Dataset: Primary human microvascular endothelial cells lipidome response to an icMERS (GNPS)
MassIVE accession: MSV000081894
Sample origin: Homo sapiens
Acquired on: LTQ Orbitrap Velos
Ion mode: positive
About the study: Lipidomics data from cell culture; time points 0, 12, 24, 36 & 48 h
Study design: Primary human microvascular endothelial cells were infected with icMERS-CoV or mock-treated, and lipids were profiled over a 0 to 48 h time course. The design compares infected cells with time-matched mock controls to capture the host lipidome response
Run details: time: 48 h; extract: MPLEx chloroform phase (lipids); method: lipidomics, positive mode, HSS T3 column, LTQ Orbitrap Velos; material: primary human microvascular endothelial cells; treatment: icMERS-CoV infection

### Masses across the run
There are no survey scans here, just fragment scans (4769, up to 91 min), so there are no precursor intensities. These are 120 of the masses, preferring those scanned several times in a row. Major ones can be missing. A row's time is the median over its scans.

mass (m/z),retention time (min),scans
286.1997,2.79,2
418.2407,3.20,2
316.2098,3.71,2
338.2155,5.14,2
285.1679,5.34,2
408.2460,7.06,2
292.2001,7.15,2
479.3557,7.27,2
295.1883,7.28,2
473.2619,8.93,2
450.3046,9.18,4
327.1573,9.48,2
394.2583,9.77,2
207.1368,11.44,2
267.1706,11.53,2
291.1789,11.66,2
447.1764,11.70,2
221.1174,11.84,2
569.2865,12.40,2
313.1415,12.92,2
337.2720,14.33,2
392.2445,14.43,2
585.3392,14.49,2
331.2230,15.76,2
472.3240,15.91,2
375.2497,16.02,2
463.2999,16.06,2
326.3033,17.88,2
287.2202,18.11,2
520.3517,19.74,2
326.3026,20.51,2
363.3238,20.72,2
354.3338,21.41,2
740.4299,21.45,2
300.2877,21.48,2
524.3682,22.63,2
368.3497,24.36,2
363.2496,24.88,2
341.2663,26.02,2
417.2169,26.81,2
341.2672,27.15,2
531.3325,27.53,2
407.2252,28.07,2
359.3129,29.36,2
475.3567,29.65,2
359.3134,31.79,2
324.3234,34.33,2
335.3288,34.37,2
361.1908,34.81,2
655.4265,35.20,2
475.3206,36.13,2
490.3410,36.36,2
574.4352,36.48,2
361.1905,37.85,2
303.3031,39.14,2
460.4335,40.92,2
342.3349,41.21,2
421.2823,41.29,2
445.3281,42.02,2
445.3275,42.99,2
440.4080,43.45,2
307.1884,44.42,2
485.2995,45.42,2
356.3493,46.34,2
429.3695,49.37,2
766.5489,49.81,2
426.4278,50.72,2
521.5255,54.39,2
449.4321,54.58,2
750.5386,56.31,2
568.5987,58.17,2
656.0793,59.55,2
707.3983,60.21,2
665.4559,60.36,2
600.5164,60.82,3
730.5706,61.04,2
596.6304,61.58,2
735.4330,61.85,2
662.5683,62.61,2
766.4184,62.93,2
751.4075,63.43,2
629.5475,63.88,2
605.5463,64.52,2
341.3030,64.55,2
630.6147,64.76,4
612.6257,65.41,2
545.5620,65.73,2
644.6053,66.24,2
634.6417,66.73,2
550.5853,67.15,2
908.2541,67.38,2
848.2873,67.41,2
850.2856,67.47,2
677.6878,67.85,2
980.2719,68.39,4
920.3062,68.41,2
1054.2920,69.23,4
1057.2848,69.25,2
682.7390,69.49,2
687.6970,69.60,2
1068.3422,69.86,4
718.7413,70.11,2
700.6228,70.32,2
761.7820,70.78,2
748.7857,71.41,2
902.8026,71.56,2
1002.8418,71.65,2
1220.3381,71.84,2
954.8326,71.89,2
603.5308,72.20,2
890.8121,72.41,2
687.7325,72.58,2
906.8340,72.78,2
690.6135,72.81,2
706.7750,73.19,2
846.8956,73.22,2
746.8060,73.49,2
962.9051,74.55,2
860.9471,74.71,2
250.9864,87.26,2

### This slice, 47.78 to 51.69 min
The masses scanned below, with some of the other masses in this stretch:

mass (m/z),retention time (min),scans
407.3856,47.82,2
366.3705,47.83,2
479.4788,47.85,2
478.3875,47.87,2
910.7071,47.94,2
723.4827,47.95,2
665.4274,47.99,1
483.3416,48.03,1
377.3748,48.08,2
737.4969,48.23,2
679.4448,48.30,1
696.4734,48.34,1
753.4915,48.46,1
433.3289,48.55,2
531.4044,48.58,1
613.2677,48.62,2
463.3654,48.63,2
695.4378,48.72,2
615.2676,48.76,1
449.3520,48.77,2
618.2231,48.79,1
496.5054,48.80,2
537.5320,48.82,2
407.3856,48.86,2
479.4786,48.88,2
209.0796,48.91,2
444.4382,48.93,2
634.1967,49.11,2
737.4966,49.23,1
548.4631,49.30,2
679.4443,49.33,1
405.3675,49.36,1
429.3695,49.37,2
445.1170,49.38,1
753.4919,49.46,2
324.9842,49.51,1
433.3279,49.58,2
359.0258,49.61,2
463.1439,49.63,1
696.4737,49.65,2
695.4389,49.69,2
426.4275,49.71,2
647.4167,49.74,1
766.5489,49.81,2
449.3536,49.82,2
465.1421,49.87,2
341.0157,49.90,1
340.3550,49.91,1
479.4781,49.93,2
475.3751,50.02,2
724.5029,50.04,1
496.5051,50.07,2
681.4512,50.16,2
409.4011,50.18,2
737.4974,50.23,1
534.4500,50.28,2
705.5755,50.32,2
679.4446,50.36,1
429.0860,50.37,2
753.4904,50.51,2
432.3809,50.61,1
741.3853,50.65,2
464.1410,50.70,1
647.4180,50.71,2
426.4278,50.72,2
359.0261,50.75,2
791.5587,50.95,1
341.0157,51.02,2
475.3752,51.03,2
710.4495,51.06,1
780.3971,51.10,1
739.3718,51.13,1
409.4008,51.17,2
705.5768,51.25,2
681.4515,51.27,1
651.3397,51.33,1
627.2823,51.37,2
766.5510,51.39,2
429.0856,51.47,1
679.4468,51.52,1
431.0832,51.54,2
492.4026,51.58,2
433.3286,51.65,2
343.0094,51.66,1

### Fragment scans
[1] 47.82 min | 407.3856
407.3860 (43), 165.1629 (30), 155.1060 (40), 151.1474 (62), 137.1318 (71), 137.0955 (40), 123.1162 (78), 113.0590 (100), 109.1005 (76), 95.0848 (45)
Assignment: Composition C27H51O2+; not identified further.
Fragment ions: 407.3860 C27H51O2+ (precursor) | 165.1629 C12H21+ | 155.1060 C9H15O2+ | 151.1474 C11H19+ | 137.1318 C10H17+ | 137.0955 C9H13O+ | 123.1162 C9H15+ | 113.0590 C6H9O2+ | 109.1005 C8H13+ | 95.0848 C7H11+

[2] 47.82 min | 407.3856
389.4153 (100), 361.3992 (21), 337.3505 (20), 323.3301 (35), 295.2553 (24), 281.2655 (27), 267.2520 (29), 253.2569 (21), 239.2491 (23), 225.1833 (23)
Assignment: Composition C27H51O2+; not identified further. This scan alone may not settle the call. Much of the strong signal is not assigned to this ion.

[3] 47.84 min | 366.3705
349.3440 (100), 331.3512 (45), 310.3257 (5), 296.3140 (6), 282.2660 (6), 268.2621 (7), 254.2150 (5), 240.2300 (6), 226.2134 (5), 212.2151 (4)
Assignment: Composition C24H48NO+; not identified further.
Fragment ions: 349.3440 C24H45O+ | 268.2621 C17H34NO+ | 240.2300 C15H30NO+

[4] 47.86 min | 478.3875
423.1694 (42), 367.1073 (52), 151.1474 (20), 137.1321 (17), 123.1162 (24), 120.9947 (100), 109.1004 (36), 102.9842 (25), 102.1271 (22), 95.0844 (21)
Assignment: Fragments with one fitting formula: 151.1474 C11H19+, 137.1321 C10H17+, 123.1162 C9H15+, 109.1004 C8H13+, 102.1271 C6H16N+, 95.0844 C7H11+. No confident formula. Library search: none.

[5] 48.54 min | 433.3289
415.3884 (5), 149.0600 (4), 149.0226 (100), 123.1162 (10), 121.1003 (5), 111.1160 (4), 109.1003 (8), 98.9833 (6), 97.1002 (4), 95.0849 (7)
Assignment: Ion C27H45O4+, likely [M+H]+ of C27H44O4; structure open. Class: Benzene and substituted derivatives.
Fragment ions: 149.0226 C8H5O3+ | 123.1162 C9H15+ | 121.1003 C9H13+ | 109.1003 C8H13+ | 95.0849 C7H11+

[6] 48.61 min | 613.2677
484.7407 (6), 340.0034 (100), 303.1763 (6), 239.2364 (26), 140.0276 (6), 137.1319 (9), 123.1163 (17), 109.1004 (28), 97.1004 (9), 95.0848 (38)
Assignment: Fragments with one fitting formula: 137.1319 C10H17+, 123.1163 C9H15+, 109.1004 C8H13+, 97.1004 C7H13+, 95.0848 C7H11+. No confident formula. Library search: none.

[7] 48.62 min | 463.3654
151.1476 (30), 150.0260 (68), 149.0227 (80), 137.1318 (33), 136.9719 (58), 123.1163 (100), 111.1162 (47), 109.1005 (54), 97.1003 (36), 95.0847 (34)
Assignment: Fragments with one fitting formula: 151.1476 C11H19+, 137.1318 C10H17+, 123.1163 C9H15+, 111.1162 C8H15+, 109.1005 C8H13+, 97.1003 C7H13+, 95.0847 C7H11+. No confident formula. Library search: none.

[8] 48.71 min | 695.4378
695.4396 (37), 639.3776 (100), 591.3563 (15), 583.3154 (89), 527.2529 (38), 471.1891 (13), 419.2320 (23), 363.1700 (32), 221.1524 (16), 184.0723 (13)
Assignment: Losses from the precursor: C4H8 to 639.3776. Ranked ion formulas (unconfirmed): C44H59N2O5+, score 0.08. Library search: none.

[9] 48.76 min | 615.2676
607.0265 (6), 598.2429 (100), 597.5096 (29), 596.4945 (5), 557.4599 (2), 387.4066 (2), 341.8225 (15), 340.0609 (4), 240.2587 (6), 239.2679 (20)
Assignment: Losses from the precursor: NH3 to 598.2429. Ranked ion formulas (unconfirmed): C23H43N4O15+, score 0.44; C32H43N2O8S+, score 0.09. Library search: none.

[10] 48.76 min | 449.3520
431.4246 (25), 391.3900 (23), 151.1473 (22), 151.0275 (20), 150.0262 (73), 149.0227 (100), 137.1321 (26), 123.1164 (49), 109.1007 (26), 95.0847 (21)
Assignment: Fragments with one fitting formula: 151.1473 C11H19+, 137.1321 C10H17+, 123.1164 C9H15+, 109.1007 C8H13+, 95.0847 C7H11+. No confident formula. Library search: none.

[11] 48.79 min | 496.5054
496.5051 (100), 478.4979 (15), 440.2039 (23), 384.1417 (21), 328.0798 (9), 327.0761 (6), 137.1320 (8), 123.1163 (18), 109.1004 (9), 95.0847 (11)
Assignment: Ion formula probably C32H66NO2+. Another ion of the same compound would help confirm this.

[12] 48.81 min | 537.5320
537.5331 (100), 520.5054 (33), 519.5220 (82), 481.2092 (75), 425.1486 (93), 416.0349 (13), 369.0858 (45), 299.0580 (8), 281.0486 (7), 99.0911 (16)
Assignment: Ion C34H69N2O2+, likely [M+H]+ of C34H68N2O2; structure open.

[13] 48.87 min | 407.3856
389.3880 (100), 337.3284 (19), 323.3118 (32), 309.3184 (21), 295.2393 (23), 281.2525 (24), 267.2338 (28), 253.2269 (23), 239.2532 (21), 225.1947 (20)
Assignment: Composition C27H51O2+; not identified further. This scan alone may not settle the call. Much of the strong signal is not assigned to this ion.

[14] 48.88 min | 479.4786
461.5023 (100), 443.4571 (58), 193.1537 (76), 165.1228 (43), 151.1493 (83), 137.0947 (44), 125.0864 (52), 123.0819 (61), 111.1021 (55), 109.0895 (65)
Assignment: Ion formula probably C32H63O2+. This scan alone may not settle the call. Much of the strong signal is not assigned to this ion.

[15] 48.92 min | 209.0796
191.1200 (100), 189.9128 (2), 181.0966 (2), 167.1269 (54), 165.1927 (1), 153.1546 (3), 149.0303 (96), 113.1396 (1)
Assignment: Ion formula probably C11H13O4+. Much of the strong signal is not assigned to this ion.

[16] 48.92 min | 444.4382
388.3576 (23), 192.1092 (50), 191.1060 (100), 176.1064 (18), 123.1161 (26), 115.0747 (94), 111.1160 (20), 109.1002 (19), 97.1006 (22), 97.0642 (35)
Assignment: Ion formula probably C27H58NO3+. This scan alone may not settle the call.

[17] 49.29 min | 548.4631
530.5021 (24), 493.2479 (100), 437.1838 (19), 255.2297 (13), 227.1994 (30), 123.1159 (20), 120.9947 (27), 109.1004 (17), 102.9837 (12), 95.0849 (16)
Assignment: Fragments with one fitting formula: 123.1159 C9H15+, 109.1004 C8H13+, 95.0849 C7H11+. No confident formula. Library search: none.

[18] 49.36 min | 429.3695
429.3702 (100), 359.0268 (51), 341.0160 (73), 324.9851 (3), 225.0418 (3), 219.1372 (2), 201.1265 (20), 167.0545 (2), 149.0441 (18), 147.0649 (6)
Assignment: Likely siloxane background ion.

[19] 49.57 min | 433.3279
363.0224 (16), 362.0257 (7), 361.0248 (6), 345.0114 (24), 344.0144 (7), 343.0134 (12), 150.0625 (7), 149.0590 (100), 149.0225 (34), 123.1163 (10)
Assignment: Ion formula probably C27H45O4+.
Fragment ions: 149.0590 C9H9O2+ | 149.0225 C8H5O3+ | 123.1163 C9H15+

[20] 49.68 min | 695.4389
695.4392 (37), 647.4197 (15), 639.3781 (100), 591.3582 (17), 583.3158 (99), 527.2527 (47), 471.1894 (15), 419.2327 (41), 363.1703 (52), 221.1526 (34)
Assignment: Losses from the precursor: C4H8 to 639.3781. Ranked ion formulas (unconfirmed): C42H64O6P+, score 0.33. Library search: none.

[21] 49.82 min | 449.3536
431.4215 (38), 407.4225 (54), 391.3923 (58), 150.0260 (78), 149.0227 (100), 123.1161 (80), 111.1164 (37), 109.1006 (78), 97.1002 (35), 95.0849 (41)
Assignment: Fragments with one fitting formula: 123.1161 C9H15+, 111.1164 C8H15+, 109.1006 C8H13+, 97.1002 C7H13+, 95.0849 C7H11+. No confident formula. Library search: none.

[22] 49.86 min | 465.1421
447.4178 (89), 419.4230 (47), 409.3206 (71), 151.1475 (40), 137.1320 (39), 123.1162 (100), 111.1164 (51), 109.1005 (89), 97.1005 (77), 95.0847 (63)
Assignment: Fragments with one fitting formula: 151.1475 C11H19+, 137.1320 C10H17+, 123.1162 C9H15+, 111.1164 C8H15+, 109.1005 C8H13+, 97.1005 C7H13+, 95.0847 C7H11+. No confident formula. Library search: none.

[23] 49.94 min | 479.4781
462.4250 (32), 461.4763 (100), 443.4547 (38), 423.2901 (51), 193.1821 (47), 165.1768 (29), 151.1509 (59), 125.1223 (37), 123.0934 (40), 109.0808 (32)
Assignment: Ion formula probably C32H63O2+. This scan alone may not settle the call. Much of the strong signal is not assigned to this ion.

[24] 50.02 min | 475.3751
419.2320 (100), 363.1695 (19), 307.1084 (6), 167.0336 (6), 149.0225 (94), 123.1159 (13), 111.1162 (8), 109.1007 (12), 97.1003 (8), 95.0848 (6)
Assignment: Composition C30H51O4+; not identified further.

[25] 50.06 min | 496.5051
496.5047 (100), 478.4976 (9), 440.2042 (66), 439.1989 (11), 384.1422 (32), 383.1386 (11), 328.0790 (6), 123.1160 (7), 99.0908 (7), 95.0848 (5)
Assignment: Ion formula probably C32H66NO2+. This scan alone may not settle the call.

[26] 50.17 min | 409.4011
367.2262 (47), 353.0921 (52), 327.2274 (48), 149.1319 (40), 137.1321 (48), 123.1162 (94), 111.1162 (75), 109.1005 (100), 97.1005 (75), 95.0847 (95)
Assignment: Ion C27H53O2+, likely [M+H]+ of C27H52O2; structure open.
Fragment ions: 149.1319 C11H17+ | 137.1321 C10H17+ | 123.1162 C9H15+ | 111.1162 C8H15+ | 109.1005 C8H13+ | 97.1005 C7H13+ | 95.0847 C7H11+

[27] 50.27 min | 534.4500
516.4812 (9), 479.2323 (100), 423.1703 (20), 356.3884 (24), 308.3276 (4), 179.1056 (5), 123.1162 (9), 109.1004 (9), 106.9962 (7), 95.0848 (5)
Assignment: Fragments with one fitting formula: 123.1162 C9H15+, 109.1004 C8H13+. No confident formula. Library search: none.

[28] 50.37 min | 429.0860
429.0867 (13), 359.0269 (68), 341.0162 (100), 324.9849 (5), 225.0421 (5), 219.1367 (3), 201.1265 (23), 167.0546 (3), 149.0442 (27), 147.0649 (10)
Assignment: Likely siloxane background ion.

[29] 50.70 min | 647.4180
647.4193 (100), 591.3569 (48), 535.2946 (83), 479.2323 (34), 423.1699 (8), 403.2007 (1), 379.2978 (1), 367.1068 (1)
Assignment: Losses from the precursor: C4H8 to 591.3569. Ranked ion formulas (unconfirmed): C30H63O14+, score 0.76; C43H55N2O3+, score 0.09. The first would be C30H62O14 as [M+H]+. Under C30H63O14+: fragment formulas: 591.3569 C26H55O14+, 535.2946 C22H47O14+, 479.2323 C18H39O14+, 423.1699 C14H31O14+. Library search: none.

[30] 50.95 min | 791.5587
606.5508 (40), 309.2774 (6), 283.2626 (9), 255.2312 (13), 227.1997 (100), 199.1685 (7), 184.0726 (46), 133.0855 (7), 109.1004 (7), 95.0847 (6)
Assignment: Fragments with one fitting formula: 133.0855 C6H13O3+, 109.1004 C8H13+, 95.0847 C7H11+. No confident formula. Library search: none.

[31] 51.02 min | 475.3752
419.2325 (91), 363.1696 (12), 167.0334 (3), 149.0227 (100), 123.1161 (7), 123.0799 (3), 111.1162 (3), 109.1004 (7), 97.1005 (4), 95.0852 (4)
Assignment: Ion C30H51O4+, likely [M+H]+ of C30H50O4; structure open.

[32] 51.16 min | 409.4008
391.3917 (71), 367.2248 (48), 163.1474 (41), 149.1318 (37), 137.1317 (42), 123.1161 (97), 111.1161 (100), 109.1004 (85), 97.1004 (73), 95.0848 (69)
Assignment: Ion C27H53O2+, likely [M+H]+ of C27H52O2; structure open. This scan alone may not settle the call.
Fragment ions: 391.3917 C27H51O+ | 163.1474 C12H19+ | 149.1318 C11H17+ | 137.1317 C10H17+ | 123.1161 C9H15+ | 111.1161 C8H15+ | 109.1004 C8H13+ | 97.1004 C7H13+ | 95.0848 C7H11+

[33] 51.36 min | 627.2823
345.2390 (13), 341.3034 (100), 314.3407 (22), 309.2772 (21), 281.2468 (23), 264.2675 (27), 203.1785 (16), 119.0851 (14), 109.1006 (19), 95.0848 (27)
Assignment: Fragments with one fitting formula: 119.0851 C9H11+, 109.1006 C8H13+, 95.0848 C7H11+. No confident formula. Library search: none.

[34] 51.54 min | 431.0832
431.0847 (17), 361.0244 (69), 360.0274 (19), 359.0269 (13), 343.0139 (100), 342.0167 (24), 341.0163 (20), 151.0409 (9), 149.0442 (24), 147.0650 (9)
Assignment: Likely metal adduct ion.

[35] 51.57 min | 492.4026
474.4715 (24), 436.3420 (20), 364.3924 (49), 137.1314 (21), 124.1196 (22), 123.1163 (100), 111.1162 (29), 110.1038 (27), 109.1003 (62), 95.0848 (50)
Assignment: Ion formula probably C30H54NO4+.
Fragment ions: 364.3924 C25H50N+ | 137.1314 C10H17+ | 123.1163 C9H15+ | 111.1162 C8H15+ | 109.1003 C8H13+ | 95.0848 C7H11+

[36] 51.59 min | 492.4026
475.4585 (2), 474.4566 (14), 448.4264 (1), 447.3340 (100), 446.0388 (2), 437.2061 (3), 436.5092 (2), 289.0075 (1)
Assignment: Ranked ion formulas (unconfirmed): C30H54NO4+, score 0.46. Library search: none.

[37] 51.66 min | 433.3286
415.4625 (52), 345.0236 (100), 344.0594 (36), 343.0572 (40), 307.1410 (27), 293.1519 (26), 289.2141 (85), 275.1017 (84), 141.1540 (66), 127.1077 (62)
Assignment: Ion C27H45O4+, likely [M+H]+ of C27H44O4; structure open. Much of the strong signal is not assigned to this ion.

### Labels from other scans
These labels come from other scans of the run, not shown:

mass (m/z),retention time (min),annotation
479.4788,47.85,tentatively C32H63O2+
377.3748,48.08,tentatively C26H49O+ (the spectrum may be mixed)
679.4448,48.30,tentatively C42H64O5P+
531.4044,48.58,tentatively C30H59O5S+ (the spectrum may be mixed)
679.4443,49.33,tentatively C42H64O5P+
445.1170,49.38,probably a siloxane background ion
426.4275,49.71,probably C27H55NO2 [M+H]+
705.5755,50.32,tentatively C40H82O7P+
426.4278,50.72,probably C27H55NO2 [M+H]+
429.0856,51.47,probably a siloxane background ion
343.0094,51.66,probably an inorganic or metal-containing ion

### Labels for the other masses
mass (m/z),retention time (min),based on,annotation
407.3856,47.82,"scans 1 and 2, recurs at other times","C27H51O2+ (perhaps background, or a peak's tail)"
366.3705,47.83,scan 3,C24H48NO+
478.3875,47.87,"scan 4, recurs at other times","unlabelled (perhaps background, or a peak's tail)"
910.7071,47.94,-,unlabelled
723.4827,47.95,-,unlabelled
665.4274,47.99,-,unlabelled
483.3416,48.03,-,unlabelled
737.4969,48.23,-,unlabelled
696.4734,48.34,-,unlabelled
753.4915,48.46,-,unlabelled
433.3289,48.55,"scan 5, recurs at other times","probably C27H44O4 [M+H]+ (perhaps background, or a peak's tail)"
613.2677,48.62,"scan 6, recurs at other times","unlabelled (perhaps background, or a peak's tail)"
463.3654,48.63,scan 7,unlabelled
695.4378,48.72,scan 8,unlabelled
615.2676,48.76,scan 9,unlabelled
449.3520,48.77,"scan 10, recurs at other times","unlabelled (perhaps background, or a peak's tail)"
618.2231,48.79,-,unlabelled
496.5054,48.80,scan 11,tentatively C32H66NO2+
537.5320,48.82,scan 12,probably C34H68N2O2 [M+H]+
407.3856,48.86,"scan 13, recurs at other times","probably C27H51O2+ (the spectrum may be mixed) (perhaps background, or a peak's tail)"
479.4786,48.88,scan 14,tentatively C32H63O2+ (the spectrum may be mixed)
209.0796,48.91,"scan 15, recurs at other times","tentatively C11H13O4+ (the spectrum may be mixed) (perhaps background, or a peak's tail)"
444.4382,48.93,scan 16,tentatively C27H58NO3+
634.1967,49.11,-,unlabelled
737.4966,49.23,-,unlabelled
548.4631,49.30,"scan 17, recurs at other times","unlabelled (perhaps background, or a peak's tail)"
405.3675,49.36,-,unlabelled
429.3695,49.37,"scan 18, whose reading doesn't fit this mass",unlabelled
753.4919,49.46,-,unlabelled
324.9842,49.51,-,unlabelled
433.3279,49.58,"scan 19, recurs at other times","tentatively C27H45O4+ (perhaps background, or a peak's tail)"
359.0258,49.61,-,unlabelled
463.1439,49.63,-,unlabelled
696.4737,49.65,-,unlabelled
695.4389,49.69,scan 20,unlabelled
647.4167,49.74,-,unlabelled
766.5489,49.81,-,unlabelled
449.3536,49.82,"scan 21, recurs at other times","unlabelled (perhaps background, or a peak's tail)"
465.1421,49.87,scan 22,unlabelled
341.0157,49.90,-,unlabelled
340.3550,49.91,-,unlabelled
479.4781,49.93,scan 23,tentatively C32H63O2+ (the spectrum may be mixed)
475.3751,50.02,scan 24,probably C30H51O4+
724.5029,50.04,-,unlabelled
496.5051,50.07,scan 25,tentatively C32H66NO2+
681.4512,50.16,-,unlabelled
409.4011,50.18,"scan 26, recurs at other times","probably C27H52O2 [M+H]+ (perhaps background, or a peak's tail)"
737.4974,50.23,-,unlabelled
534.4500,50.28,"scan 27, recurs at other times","unlabelled (perhaps background, or a peak's tail)"
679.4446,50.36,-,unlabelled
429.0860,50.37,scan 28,probably a siloxane background ion
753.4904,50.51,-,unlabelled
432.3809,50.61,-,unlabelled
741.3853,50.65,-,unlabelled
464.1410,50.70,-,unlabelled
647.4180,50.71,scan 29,unlabelled
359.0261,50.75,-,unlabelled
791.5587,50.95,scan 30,unlabelled
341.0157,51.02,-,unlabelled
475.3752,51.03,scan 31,probably C30H50O4 [M+H]+
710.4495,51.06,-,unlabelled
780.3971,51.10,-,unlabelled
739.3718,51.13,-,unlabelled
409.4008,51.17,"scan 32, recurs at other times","probably C27H52O2 [M+H]+ (perhaps background, or a peak's tail)"
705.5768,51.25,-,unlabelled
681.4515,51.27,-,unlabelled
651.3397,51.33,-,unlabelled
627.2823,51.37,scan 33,unlabelled
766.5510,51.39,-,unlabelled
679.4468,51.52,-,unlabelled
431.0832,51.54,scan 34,probably a metal adduct ion
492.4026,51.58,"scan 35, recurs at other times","tentatively C30H54NO4+ (perhaps background, or a peak's tail)"
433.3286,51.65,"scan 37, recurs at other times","probably C27H44O4 [M+H]+ (the spectrum may be mixed) (perhaps background, or a peak's tail)"